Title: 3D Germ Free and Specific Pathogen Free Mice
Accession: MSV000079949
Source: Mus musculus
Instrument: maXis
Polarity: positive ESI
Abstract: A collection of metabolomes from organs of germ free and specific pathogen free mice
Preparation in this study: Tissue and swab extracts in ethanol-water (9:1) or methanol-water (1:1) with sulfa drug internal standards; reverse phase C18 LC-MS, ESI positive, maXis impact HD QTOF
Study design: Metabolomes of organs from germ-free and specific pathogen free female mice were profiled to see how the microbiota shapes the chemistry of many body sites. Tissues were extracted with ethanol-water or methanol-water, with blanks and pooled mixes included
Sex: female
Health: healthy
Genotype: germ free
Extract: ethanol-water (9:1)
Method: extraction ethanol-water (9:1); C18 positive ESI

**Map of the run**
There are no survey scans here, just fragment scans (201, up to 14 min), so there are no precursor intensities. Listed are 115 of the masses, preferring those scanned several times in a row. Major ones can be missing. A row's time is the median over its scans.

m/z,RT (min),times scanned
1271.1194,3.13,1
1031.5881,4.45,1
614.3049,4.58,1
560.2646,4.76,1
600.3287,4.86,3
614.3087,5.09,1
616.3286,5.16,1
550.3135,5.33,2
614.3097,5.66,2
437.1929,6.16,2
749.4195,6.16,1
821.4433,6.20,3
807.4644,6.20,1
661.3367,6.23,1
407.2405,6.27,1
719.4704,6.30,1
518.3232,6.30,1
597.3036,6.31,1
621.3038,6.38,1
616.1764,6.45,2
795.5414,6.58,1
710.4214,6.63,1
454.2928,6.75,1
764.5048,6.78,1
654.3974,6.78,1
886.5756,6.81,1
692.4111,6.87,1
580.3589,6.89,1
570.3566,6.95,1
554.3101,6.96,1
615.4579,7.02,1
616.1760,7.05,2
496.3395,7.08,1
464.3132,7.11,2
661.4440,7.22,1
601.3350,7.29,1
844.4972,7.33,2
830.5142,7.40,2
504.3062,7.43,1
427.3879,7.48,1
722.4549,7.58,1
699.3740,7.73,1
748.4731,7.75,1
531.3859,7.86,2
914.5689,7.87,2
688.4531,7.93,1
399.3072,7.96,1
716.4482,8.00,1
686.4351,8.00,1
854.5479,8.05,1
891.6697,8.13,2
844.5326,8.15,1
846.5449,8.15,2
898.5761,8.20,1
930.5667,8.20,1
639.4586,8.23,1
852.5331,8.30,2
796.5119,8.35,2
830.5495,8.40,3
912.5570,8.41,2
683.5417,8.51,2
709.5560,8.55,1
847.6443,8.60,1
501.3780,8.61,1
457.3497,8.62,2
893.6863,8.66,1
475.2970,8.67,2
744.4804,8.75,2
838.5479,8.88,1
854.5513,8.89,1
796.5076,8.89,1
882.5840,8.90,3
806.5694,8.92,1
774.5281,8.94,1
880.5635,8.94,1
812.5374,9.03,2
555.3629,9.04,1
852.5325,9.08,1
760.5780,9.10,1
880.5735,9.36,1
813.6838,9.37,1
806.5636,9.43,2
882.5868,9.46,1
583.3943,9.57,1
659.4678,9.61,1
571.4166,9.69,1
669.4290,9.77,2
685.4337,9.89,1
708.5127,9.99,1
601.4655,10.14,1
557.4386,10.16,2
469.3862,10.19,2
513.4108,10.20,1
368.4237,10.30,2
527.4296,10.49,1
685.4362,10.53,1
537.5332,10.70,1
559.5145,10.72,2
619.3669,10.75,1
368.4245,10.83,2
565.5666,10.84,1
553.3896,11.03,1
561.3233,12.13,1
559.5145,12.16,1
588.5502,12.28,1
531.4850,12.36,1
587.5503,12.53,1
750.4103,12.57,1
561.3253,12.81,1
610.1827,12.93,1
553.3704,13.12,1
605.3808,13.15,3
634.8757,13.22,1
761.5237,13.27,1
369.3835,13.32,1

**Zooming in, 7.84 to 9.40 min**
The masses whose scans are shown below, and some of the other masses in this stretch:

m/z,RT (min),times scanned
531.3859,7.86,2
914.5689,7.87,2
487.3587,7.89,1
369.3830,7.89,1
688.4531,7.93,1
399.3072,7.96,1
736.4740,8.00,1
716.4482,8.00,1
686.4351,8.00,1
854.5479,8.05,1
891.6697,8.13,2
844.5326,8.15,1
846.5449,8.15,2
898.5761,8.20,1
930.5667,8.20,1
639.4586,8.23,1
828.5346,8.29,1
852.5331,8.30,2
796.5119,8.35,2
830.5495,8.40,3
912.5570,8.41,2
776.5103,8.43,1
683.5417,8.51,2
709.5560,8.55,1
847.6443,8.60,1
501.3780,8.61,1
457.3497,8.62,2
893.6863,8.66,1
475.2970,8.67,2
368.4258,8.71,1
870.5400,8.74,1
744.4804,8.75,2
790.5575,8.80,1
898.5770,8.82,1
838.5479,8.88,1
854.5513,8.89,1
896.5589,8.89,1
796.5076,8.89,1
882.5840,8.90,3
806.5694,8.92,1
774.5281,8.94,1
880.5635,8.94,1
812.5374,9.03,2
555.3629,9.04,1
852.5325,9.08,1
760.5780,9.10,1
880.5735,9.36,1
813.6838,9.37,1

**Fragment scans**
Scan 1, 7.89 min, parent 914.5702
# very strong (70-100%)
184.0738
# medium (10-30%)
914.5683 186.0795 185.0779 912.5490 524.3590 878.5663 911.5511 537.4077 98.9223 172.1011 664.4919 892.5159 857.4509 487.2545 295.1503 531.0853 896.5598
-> Mass differences fit H2O to 896.5598. Ion formula probably C48H85NO13P+. This scan alone may not settle the call.

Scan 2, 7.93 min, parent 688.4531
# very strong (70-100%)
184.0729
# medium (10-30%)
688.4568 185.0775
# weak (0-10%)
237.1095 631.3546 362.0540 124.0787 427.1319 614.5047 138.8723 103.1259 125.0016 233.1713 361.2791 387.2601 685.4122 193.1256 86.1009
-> Ion formula C36H67NO9P+; adduct and structure open.

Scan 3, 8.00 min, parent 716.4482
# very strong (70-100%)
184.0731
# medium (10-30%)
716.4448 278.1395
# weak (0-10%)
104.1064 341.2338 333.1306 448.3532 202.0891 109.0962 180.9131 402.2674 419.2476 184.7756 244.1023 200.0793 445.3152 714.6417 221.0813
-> Peaks explained: 278.1395 C15H20NO4+, 104.1064 C5H14NO+. Tentatively the lipid PS 31:3 (C37H66NO10P, [M+H]+).

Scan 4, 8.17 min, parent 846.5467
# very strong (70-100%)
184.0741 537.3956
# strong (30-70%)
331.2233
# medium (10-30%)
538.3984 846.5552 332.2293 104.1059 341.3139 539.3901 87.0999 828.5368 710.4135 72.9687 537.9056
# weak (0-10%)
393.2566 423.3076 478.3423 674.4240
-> Mass differences fit H2O to 828.5368. Ion formula probably C44H81NO12P+. This scan alone may not settle the call.

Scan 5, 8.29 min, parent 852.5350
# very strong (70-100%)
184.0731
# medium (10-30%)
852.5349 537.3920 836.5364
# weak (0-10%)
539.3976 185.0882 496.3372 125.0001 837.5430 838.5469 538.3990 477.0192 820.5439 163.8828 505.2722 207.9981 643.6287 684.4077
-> Fragment formulas: 496.3372 C24H51NO7P+, 125.0001 C2H6O4P+. C46H79NO11P+; most likely C46H78NO11P as [M+H]+. No structure assigned.
Possible structures for C46H78NO11P [M+H]+ (probability): 5% CCCCCC=CCC=CCC=CCCCCC(=O)OCC(COP(=O)([O-])OCC[N+](C)(C)C)OC(=O)CCCC=CCC1C(=O)CC(O)C1C=CC(O)CCCCC; 5% CCCCCC=CCC=CCC=CCCCCC(=O)OCC(COP(=O)([O-])OCC[N+](C)(C)C)OC(=O)CCCC=CCC1C(O)CC(=O)C1C=CC(O)CCCCC; 90% none of these

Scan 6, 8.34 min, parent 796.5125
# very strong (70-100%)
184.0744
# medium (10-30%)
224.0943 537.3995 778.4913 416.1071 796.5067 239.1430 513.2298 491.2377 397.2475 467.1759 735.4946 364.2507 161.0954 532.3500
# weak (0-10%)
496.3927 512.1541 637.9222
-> Assigned ions: 735.4946 C42H72O8P+, 491.2377 C23H40O9P+, 239.1430 C17H19O+. Tentatively the lipid PS 37:5 (C43H74NO10P, [M+H]+).

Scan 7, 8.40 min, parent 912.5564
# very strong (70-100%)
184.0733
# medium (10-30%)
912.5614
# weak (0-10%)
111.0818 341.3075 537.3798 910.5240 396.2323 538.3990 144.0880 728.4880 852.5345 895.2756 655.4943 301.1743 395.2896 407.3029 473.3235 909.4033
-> Ion formula probably C48H83NO13P+. This scan alone may not settle the call.

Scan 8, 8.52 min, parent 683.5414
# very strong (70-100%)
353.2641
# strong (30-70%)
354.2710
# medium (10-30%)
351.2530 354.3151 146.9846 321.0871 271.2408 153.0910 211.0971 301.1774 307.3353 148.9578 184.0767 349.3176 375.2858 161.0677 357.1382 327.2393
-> Ion formula probably C38H76NaO8+. This scan alone may not settle the call.

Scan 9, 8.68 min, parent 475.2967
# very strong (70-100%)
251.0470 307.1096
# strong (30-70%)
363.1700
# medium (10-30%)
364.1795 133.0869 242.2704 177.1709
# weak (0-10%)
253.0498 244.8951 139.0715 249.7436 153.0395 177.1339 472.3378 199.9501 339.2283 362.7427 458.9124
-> Fragment formulas: 363.1700 C20H28O4P+, 307.1096 C16H20O4P+, 251.0470 C12H12O4P+. C28H44O4P+; most likely C28H43O4P as [M+H]+. No structure assigned. Likely class: Organic phosphoric acids and derivatives.
Possible structures for C28H43O4P [M+H]+ (probability): 20% CC(C)(C)CC(C)(C)c1ccc(OP(=O)(O)Oc2ccc(C(C)(C)CC(C)(C)C)cc2)cc1; 18% bis(4-tert-butylphenyl) 2-ethylhexyl phosphate, CCCCC(CC)COP(=O)(Oc1ccc(C(C)(C)C)cc1)Oc1ccc(C(C)(C)C)cc1; 4% bis(2,4-ditert-butylphenyl) hydrogen phosphate, CC(C)(C)c1ccc(OP(=O)(O)Oc2ccc(C(C)(C)C)cc2C(C)(C)C)c(C(C)(C)C)c1; 4% bis(4-octylphenyl) hydrogen phosphate, CCCCCCCCc1ccc(OP(=O)(O)Oc2ccc(CCCCCCCC)cc2)cc1; 3% 2-hexyldecyl diphenyl phosphate, CCCCCCCCC(CCCCCC)COP(=O)(Oc1ccccc1)Oc1ccccc1; 51% none of these

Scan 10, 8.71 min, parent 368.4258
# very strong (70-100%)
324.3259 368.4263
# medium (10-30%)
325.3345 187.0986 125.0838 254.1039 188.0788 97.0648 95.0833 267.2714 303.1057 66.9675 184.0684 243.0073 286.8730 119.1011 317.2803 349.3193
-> No annotation.

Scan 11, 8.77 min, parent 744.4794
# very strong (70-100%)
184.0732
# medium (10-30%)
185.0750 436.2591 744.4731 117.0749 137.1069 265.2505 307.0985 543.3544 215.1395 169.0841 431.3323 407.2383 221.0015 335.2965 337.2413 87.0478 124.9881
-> Peaks explained: 407.2383 C30H31O+, 335.2965 C22H39O2+. Ion formula probably C39H71NO10P+.

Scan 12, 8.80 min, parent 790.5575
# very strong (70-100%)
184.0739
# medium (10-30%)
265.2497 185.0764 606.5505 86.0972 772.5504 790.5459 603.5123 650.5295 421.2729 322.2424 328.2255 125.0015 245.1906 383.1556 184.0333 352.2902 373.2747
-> Mass differences fit H2O to 772.5504. Assigned product ions: 772.5504 C42H79NO9P+, 86.0972 C5H12N+. Probably PC 34:2;O2, C42H80NO10P, as [M+H]+.

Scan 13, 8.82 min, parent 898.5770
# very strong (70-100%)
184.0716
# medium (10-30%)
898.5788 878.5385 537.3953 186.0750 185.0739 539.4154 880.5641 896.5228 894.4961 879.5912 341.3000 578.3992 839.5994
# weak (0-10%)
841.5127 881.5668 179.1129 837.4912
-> Mass differences fit H2O to 880.5641. Fragment formulas: 578.3992 C33H57NO5P+, 539.4154 C28H59O9+, 537.3953 C35H53O4+. Ion formula probably C48H85NO12P+.

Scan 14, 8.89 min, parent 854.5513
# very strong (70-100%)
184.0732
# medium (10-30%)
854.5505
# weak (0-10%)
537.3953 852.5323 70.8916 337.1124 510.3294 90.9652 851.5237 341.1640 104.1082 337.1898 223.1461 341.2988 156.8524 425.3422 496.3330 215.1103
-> Fragment formulas: 537.3953 C35H53O4+, 425.3422 C29H45O2+, 223.1461 C10H24O3P+. C46H81NO11P+; most likely C46H80NO11P as [M+H]+. No structure assigned. Likely class: Glycerophospholipids.
Possible structures for C46H80NO11P [M+H]+ (probability): 6% PC(18:4(6Z,9Z,12Z,15Z)/PGF1alpha), CCC=CCC=CCC=CCC=CCCCCC(=O)OCC(COP(=O)([O-])OCC[N+](C)(C)C)OC(=O)CCCCCCC1C(O)CC(O)C1C=CC(O)CCCCC; 94% none of these

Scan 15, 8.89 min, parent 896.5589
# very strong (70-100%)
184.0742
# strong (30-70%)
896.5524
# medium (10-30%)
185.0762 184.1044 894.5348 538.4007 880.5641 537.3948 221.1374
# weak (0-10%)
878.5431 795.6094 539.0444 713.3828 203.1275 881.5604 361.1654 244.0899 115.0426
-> Ion formula probably C48H83NO12P+. This scan alone may not settle the call.

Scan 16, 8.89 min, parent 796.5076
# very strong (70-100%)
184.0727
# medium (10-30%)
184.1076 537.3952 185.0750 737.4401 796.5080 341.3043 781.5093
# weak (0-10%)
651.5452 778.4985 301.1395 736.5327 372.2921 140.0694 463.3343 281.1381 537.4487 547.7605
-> Ion formula probably C43H75NO10P+. This scan alone may not settle the call.

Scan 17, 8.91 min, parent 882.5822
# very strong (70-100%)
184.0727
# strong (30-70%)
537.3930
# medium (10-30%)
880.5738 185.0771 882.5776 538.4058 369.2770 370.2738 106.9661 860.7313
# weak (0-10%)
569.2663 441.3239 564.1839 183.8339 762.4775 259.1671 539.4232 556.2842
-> Ion formula probably C48H85NO11P+.
Possible structures for C48H84NO11P [M+H]+ (probability): 10% PC(PGF2alpha/20:3(5Z,8Z,11Z)), CCCCCCCCC=CCC=CCC=CCCCC(=O)OC(COC(=O)CCCC=CCC1C(O)CC(O)C1C=CC(O)CCCCC)COP(=O)([O-])OCC[N+](C)(C)C; 4% CCC=CCC=CCC=CCC=CCCCCCCC(=O)OCC(COP(=O)([O-])OCC[N+](C)(C)C)OC(=O)CCCCCCC1C(O)CC(O)C1C=CC(O)CCCCC; 86% none of these

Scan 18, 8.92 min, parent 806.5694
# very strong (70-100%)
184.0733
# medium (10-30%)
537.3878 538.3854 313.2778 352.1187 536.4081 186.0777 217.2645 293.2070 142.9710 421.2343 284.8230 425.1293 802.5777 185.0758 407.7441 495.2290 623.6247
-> Assigned product ions: 538.3854 C27H57NO7P+, 421.2343 C20H38O7P+, 352.1187 C20H18NO5+. phosphatidylcholine; PC 38:6; C46H80NO8P; [M+H]+. Only the total of carbons and double bonds is known.

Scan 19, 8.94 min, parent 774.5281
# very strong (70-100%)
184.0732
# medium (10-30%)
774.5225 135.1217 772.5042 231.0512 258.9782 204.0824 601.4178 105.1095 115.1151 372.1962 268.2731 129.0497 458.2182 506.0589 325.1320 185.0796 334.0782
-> Assigned product ions: 372.1962 C25H26NO2+, 231.0512 C9H11O7+. Probably PS 35:2, C41H76NO10P, as [M+H]+.

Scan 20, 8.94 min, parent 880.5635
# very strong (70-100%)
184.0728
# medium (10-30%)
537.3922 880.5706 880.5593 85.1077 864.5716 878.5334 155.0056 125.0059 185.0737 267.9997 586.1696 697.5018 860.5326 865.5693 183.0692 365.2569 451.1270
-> Ion formula probably C48H83NO11P+. This scan alone may not settle the call.

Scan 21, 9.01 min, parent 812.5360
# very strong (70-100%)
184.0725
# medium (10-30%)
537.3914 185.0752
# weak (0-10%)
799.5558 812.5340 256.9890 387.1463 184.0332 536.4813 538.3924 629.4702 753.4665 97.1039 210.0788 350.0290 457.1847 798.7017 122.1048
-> Ion formula probably C42H80NNaO10P+. This scan alone may not settle the call.

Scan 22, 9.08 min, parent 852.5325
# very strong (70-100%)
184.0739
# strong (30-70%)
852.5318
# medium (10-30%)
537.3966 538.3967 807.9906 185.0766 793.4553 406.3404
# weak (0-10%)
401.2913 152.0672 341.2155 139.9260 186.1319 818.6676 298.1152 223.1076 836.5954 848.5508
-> Ion formula probably C46H79NO11P+. This scan alone may not settle the call.

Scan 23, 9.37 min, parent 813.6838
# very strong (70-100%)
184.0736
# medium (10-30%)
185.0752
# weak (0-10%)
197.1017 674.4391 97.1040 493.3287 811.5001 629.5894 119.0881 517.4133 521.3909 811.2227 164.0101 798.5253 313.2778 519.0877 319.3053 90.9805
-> Fragment formulas: 517.4133 C28H58N2O4P+, 164.0101 C4H7NO4P+. Level 3: SM 42:2;O2 | C47H93N2O6P | [M+H]+.

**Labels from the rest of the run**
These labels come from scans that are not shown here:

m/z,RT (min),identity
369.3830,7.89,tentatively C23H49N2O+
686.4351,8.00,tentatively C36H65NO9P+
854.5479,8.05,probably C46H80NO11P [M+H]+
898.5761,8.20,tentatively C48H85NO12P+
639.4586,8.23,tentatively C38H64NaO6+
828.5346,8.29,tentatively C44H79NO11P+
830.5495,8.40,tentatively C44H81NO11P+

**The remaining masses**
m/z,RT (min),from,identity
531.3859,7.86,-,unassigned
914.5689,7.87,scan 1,tentatively C48H85NO13P+
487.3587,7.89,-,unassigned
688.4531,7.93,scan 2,C36H67NO9P+
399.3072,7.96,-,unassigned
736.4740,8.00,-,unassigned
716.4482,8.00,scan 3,"tentatively PS 31:3, C37H66NO10P [M+H]+"
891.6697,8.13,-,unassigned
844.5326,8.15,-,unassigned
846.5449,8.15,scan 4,tentatively C44H81NO12P+
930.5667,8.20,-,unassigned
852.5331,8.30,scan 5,probably C46H78NO11P [M+H]+
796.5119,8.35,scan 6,"tentatively PS 37:5, C43H74NO10P [M+H]+"
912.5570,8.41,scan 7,tentatively C48H83NO13P+
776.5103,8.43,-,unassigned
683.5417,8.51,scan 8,tentatively C38H76NaO8+
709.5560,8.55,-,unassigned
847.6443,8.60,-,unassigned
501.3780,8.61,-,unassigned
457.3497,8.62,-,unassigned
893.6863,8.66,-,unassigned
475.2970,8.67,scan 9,probably C28H43O4P [M+H]+
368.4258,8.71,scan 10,unassigned
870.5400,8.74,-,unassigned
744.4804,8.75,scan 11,tentatively C39H71NO10P+
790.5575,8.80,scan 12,"likely PC 34:2;O2, C42H80NO10P [M+H]+"
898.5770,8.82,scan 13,tentatively C48H85NO12P+
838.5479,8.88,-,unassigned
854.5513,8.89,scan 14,probably C46H80NO11P [M+H]+
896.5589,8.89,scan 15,tentatively C48H83NO12P+
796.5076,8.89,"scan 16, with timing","tentatively C43H75NO10P+, though it may just be [M+Na]+ of the molecule that gives 774.5281 (likely PS 35:2)"
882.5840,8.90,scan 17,tentatively C48H85NO11P+
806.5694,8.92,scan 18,"PC 38:6, C46H80NO8P [M+H]+"
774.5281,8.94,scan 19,"likely PS 35:2, C41H76NO10P [M+H]+"
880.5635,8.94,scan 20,tentatively C48H83NO11P+
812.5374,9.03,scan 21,tentatively C42H80NNaO10P+
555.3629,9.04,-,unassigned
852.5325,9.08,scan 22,tentatively C46H79NO11P+
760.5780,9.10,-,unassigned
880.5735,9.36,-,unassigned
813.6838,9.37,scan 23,"SM 42:2;O2, C47H93N2O6P [M+H]+"